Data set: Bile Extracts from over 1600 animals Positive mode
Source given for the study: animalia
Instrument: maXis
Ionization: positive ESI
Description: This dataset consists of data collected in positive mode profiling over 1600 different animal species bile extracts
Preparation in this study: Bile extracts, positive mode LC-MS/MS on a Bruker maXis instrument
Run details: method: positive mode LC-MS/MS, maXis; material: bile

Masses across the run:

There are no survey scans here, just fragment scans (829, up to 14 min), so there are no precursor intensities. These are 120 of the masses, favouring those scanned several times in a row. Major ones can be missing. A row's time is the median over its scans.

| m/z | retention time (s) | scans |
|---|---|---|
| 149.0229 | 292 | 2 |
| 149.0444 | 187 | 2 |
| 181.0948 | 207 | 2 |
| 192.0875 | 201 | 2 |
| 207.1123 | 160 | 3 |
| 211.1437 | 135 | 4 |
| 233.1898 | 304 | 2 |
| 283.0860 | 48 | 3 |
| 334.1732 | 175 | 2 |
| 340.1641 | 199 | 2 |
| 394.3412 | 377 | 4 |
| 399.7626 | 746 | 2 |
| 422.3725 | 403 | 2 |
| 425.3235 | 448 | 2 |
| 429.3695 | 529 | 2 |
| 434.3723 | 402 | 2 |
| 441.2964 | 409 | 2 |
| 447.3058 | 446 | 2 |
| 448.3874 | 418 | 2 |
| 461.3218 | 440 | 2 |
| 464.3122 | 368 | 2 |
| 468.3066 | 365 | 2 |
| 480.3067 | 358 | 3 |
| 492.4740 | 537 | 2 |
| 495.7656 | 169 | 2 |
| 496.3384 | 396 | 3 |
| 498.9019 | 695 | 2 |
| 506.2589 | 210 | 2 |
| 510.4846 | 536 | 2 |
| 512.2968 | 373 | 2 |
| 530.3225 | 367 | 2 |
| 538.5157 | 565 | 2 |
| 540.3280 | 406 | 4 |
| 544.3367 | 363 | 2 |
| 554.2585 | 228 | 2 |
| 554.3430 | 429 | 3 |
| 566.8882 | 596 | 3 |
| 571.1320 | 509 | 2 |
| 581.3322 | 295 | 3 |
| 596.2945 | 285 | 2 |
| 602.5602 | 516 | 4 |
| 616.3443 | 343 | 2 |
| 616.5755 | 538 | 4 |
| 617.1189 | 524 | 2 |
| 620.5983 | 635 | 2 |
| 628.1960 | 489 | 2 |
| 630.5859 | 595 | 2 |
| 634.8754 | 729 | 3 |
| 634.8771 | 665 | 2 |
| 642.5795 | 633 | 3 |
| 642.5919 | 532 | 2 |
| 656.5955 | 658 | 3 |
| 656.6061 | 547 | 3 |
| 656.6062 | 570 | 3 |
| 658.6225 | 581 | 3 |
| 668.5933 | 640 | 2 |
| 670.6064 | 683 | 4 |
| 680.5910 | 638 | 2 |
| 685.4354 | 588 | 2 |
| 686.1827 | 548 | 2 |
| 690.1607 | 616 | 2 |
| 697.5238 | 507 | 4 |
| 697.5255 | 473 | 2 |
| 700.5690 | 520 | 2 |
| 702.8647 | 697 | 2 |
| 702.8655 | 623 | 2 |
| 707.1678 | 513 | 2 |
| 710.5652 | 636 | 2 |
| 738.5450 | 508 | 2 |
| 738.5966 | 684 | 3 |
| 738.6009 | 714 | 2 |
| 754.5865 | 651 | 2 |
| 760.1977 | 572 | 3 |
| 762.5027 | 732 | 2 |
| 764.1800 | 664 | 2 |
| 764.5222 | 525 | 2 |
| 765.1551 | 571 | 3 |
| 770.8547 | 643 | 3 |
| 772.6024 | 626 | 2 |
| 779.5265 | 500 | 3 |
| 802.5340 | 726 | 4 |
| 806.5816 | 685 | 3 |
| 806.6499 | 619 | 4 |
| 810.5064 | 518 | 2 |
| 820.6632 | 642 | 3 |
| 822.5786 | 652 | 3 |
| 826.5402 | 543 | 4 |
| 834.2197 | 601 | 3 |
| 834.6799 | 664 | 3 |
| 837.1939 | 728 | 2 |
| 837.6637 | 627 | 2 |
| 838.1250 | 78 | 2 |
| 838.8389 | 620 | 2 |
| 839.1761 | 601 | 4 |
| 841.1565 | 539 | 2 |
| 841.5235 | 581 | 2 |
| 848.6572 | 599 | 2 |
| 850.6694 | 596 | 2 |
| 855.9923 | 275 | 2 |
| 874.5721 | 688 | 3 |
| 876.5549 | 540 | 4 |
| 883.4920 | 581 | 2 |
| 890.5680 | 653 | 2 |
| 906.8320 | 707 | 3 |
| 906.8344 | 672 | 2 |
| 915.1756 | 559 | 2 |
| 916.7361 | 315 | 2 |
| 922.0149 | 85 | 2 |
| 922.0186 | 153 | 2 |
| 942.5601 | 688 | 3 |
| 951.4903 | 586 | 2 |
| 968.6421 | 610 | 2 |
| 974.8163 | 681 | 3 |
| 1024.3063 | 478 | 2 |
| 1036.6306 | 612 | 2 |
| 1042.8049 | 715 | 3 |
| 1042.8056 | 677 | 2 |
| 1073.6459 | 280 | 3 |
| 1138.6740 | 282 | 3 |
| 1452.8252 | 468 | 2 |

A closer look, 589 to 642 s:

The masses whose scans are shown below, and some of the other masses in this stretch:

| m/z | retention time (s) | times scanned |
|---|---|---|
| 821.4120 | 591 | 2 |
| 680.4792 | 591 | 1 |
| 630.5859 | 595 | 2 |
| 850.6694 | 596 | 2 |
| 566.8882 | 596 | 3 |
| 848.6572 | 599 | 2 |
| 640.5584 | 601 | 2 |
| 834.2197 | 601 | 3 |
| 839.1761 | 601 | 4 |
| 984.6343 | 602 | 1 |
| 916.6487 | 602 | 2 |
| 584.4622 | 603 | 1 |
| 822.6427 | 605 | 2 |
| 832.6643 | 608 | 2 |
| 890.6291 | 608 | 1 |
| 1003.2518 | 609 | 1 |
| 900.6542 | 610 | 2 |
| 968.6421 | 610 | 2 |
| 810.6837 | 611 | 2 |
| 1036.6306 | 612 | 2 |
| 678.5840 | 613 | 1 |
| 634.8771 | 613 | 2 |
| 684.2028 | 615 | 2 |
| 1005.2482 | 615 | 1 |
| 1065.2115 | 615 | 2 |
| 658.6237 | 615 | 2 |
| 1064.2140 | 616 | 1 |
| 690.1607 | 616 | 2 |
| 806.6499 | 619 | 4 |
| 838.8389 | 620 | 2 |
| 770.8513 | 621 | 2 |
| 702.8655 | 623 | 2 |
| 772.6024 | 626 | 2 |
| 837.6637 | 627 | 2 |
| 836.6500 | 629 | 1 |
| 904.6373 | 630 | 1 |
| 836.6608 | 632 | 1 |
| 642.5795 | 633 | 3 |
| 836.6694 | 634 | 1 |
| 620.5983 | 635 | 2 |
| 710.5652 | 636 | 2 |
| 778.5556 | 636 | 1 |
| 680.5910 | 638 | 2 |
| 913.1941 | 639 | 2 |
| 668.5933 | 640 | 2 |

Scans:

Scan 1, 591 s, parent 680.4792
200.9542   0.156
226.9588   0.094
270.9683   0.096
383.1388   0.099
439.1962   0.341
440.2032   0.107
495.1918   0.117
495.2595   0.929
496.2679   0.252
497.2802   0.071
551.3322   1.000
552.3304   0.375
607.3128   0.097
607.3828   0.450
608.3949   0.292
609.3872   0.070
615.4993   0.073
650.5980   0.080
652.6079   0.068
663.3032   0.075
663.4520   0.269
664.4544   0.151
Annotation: Best ion formula, uncertain: C42H67NO4P+.

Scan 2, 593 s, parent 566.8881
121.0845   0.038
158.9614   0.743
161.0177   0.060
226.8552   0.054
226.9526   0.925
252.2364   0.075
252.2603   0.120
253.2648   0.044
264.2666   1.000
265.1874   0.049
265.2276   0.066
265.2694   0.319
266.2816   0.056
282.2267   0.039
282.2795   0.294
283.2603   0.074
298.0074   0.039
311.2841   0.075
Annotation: Reads as salt cluster ion. A better scan would help confirm this. Estimated probability 0.75.

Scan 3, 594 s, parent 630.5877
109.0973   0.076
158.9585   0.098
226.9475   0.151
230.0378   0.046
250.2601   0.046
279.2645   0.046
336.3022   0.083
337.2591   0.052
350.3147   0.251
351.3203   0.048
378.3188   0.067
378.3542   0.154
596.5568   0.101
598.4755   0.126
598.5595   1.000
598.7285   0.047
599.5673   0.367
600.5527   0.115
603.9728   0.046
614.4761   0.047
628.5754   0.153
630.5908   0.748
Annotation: Reads as inorganic or metal-containing ion. Estimated probability 0.80.

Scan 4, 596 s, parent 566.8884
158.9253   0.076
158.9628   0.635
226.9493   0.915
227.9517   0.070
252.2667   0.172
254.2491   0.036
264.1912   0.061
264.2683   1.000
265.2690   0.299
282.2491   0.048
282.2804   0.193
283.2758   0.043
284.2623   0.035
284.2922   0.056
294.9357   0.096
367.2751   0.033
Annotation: Reads as salt cluster ion. A better scan would help confirm this. Estimated probability 0.74.

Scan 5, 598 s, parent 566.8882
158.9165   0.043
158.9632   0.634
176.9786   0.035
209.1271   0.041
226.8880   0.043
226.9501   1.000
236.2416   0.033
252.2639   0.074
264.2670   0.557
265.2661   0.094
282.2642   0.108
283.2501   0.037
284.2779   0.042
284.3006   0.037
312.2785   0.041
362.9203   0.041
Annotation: Reads as salt cluster ion. A better scan would help confirm this. Estimated probability 0.76.

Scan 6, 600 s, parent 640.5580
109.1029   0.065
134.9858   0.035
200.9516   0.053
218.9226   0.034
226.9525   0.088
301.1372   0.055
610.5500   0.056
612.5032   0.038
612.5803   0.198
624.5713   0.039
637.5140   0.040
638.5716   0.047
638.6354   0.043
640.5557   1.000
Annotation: The ion is C40H75NNaO3+. This ion alone may not settle the call.

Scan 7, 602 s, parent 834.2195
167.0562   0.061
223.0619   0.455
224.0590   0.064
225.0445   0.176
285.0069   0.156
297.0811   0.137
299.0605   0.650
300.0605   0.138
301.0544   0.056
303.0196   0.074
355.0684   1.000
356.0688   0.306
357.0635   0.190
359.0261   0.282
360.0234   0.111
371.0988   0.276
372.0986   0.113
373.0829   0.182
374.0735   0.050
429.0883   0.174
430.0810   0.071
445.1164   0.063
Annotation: Reads as siloxane background ion. Estimated probability 0.95.

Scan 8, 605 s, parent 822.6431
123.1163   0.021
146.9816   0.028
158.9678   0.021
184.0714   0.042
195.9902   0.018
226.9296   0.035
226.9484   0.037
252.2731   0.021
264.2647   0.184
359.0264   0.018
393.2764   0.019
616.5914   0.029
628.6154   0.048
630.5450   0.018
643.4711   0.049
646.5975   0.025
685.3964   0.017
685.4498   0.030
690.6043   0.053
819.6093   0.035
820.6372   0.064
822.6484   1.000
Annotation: Mass differences fit C5H8O4 to 690.6043. Fragments with one fitting formula: 123.1163 C9H15+.

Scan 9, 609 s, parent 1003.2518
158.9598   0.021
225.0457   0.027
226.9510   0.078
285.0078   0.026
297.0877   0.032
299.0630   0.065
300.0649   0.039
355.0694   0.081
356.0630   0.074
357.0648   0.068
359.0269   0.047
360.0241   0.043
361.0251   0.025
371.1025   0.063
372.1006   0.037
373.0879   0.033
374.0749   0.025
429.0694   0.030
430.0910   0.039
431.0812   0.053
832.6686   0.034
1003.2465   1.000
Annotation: Reads as siloxane background ion. A better scan would help confirm this. Estimated probability 0.93.

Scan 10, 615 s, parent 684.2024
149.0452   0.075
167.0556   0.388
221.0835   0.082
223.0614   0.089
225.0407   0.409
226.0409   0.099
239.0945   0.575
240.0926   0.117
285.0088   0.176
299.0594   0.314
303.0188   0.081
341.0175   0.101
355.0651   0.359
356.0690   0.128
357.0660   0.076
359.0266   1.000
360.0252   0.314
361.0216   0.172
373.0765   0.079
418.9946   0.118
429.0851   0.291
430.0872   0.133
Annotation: Reads as siloxane background ion. Estimated probability 0.95.

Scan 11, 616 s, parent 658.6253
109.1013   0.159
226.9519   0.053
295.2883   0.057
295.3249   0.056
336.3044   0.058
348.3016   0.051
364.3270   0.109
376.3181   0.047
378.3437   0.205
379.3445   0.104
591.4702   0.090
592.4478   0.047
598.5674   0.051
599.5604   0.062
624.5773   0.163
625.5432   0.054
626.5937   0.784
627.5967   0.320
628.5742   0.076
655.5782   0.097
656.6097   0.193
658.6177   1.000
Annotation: Reads as inorganic or metal-containing ion. Estimated probability 0.80.

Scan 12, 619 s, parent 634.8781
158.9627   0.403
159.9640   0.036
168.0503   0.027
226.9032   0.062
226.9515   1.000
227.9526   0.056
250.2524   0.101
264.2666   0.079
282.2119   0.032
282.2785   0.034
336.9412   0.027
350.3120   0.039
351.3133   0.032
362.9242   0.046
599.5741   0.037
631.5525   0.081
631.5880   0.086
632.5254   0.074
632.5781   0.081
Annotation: Reads as salt cluster ion. Estimated probability 0.80.

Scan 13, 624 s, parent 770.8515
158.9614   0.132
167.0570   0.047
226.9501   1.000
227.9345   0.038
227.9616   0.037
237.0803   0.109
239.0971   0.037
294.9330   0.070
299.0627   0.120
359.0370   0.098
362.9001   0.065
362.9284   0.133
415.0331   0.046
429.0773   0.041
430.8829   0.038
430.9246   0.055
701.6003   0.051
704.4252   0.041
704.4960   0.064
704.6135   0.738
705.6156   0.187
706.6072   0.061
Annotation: Reads as salt cluster ion. A better scan would help confirm this. Estimated probability 0.81.

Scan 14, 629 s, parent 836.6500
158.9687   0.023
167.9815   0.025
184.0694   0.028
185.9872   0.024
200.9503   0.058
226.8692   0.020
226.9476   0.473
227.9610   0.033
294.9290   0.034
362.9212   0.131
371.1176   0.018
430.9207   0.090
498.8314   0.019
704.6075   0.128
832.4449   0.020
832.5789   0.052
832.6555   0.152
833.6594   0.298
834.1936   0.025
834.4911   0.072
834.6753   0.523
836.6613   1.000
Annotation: Best ion formula, uncertain: C49H91NO7P+. A better scan would help confirm this. Some main peaks are unassigned, so the spectrum may be mixed.

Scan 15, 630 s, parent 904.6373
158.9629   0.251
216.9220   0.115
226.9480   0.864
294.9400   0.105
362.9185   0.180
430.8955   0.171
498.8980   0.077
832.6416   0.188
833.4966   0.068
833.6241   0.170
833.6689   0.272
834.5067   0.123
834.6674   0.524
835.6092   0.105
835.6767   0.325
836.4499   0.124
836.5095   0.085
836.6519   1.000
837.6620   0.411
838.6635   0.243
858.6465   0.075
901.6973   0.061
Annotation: Best ion formula, uncertain: C50H92NNaO9P+. This ion alone may not settle the call.

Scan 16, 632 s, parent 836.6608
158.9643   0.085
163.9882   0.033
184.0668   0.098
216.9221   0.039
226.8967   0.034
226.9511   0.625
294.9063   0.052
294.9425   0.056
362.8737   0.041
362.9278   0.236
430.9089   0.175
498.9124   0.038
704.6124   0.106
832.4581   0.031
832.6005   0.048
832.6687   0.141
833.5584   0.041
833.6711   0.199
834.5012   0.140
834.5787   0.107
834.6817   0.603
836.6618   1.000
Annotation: Best ion formula, uncertain: C47H91NNaO9+. This ion alone may not settle the call. Some main peaks are unassigned, so the spectrum may be mixed.

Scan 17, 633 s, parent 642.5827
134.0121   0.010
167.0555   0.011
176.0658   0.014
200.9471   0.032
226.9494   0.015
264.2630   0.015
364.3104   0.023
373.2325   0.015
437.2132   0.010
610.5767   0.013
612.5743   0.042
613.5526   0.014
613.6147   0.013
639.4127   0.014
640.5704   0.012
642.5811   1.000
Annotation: Best ion formula, uncertain: C42H76NO3+. A better scan would help confirm this.

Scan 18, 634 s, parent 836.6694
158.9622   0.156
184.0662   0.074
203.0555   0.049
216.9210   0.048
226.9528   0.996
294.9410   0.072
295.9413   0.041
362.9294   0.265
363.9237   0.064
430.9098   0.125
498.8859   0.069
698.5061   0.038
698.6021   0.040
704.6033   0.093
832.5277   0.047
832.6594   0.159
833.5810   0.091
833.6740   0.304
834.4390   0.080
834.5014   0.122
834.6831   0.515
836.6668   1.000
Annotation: Best ion formula, uncertain: C47H93N2NaO6P+. What was isolated is the M+1 isotope of that ion.

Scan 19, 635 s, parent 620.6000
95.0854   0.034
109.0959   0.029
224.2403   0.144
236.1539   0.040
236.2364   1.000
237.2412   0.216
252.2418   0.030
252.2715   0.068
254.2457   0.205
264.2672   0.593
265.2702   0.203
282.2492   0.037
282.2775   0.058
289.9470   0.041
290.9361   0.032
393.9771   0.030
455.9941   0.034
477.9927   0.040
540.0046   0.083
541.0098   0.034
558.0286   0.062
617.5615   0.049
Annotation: Tentatively the lipid Cer 40:2;O2 (C40H77NO3, [M+H]+). Estimated probability 0.52.
Peaks: 282.2775 C18H36NO+; 264.2672 C18H34N+; 254.2457 C16H32NO+; 236.2364 C16H30N+

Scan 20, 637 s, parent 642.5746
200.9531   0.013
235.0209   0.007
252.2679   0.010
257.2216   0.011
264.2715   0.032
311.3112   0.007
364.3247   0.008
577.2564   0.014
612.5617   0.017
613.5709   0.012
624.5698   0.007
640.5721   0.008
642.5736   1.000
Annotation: Appears at about the same time as scan 19, and together they fit one molecule, C40H77NO3, as [M+H]+ there and [M+Na]+ here. From this scan alone: Best ion formula, uncertain: C42H76NO3+. A better scan would help confirm this.

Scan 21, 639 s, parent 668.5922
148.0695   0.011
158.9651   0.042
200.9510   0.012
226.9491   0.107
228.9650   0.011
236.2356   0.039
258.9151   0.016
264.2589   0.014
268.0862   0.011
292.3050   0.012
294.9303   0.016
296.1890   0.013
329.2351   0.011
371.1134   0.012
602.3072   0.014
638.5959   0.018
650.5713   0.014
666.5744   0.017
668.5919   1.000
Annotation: Best ion formula, uncertain: C44H78NO3+. A better scan would help confirm this.

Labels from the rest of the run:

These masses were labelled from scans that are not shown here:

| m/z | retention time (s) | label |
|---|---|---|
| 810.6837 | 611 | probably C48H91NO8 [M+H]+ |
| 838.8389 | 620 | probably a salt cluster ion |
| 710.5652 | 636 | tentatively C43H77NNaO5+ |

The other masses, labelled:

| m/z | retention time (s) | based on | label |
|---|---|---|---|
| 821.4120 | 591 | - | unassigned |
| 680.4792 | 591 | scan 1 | tentatively C42H67NO4P+ |
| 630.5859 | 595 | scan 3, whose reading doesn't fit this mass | unassigned |
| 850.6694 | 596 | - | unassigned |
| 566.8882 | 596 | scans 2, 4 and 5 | probably a salt cluster ion |
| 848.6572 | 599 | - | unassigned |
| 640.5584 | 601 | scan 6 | probably C40H75NNaO3+ |
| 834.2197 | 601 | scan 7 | probably a siloxane background ion |
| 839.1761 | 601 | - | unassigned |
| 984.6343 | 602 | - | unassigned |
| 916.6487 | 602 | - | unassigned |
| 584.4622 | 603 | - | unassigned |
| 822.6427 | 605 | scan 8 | unassigned |
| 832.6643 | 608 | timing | probably [M+Na]+ of the molecule that gives 810.6837 (C48H91NO8) |
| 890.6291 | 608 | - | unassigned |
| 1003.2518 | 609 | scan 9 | probably a siloxane background ion |
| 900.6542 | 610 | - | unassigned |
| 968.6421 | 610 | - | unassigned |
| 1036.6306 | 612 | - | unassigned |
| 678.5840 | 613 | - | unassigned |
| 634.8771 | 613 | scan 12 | probably a salt cluster ion |
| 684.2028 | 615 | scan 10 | probably a siloxane background ion |
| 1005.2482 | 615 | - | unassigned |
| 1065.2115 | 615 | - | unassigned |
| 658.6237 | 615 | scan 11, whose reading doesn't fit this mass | unassigned |
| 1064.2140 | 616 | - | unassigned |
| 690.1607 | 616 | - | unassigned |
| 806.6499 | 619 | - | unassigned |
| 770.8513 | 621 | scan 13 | probably a salt cluster ion |
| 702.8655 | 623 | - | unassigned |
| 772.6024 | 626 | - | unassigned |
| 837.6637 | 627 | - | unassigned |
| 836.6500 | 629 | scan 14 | tentatively C49H91NO7P+ (the spectrum may be mixed) |
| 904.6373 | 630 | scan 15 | tentatively C50H92NNaO9P+ |
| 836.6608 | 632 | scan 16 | tentatively C47H91NNaO9+ (the spectrum may be mixed) |
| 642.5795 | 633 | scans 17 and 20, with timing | tentatively C42H76NO3+, though it may just be [M+Na]+ of the molecule that gives 620.5983 (tentatively Cer 40:2;O2) |
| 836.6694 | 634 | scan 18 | perhaps an isotope peak of C47H93N2NaO6P+ |
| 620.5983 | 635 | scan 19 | tentatively Cer 40:2;O2, C40H77NO3 [M+H]+ |
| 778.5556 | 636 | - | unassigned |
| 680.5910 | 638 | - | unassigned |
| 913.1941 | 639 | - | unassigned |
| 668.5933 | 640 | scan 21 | tentatively C44H78NO3+ |

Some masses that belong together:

- At 611 s, 2 masses probably come from one molecule, C48H91NO8: 810.6837 [M+H]+ and 832.6643 [M+Na]+.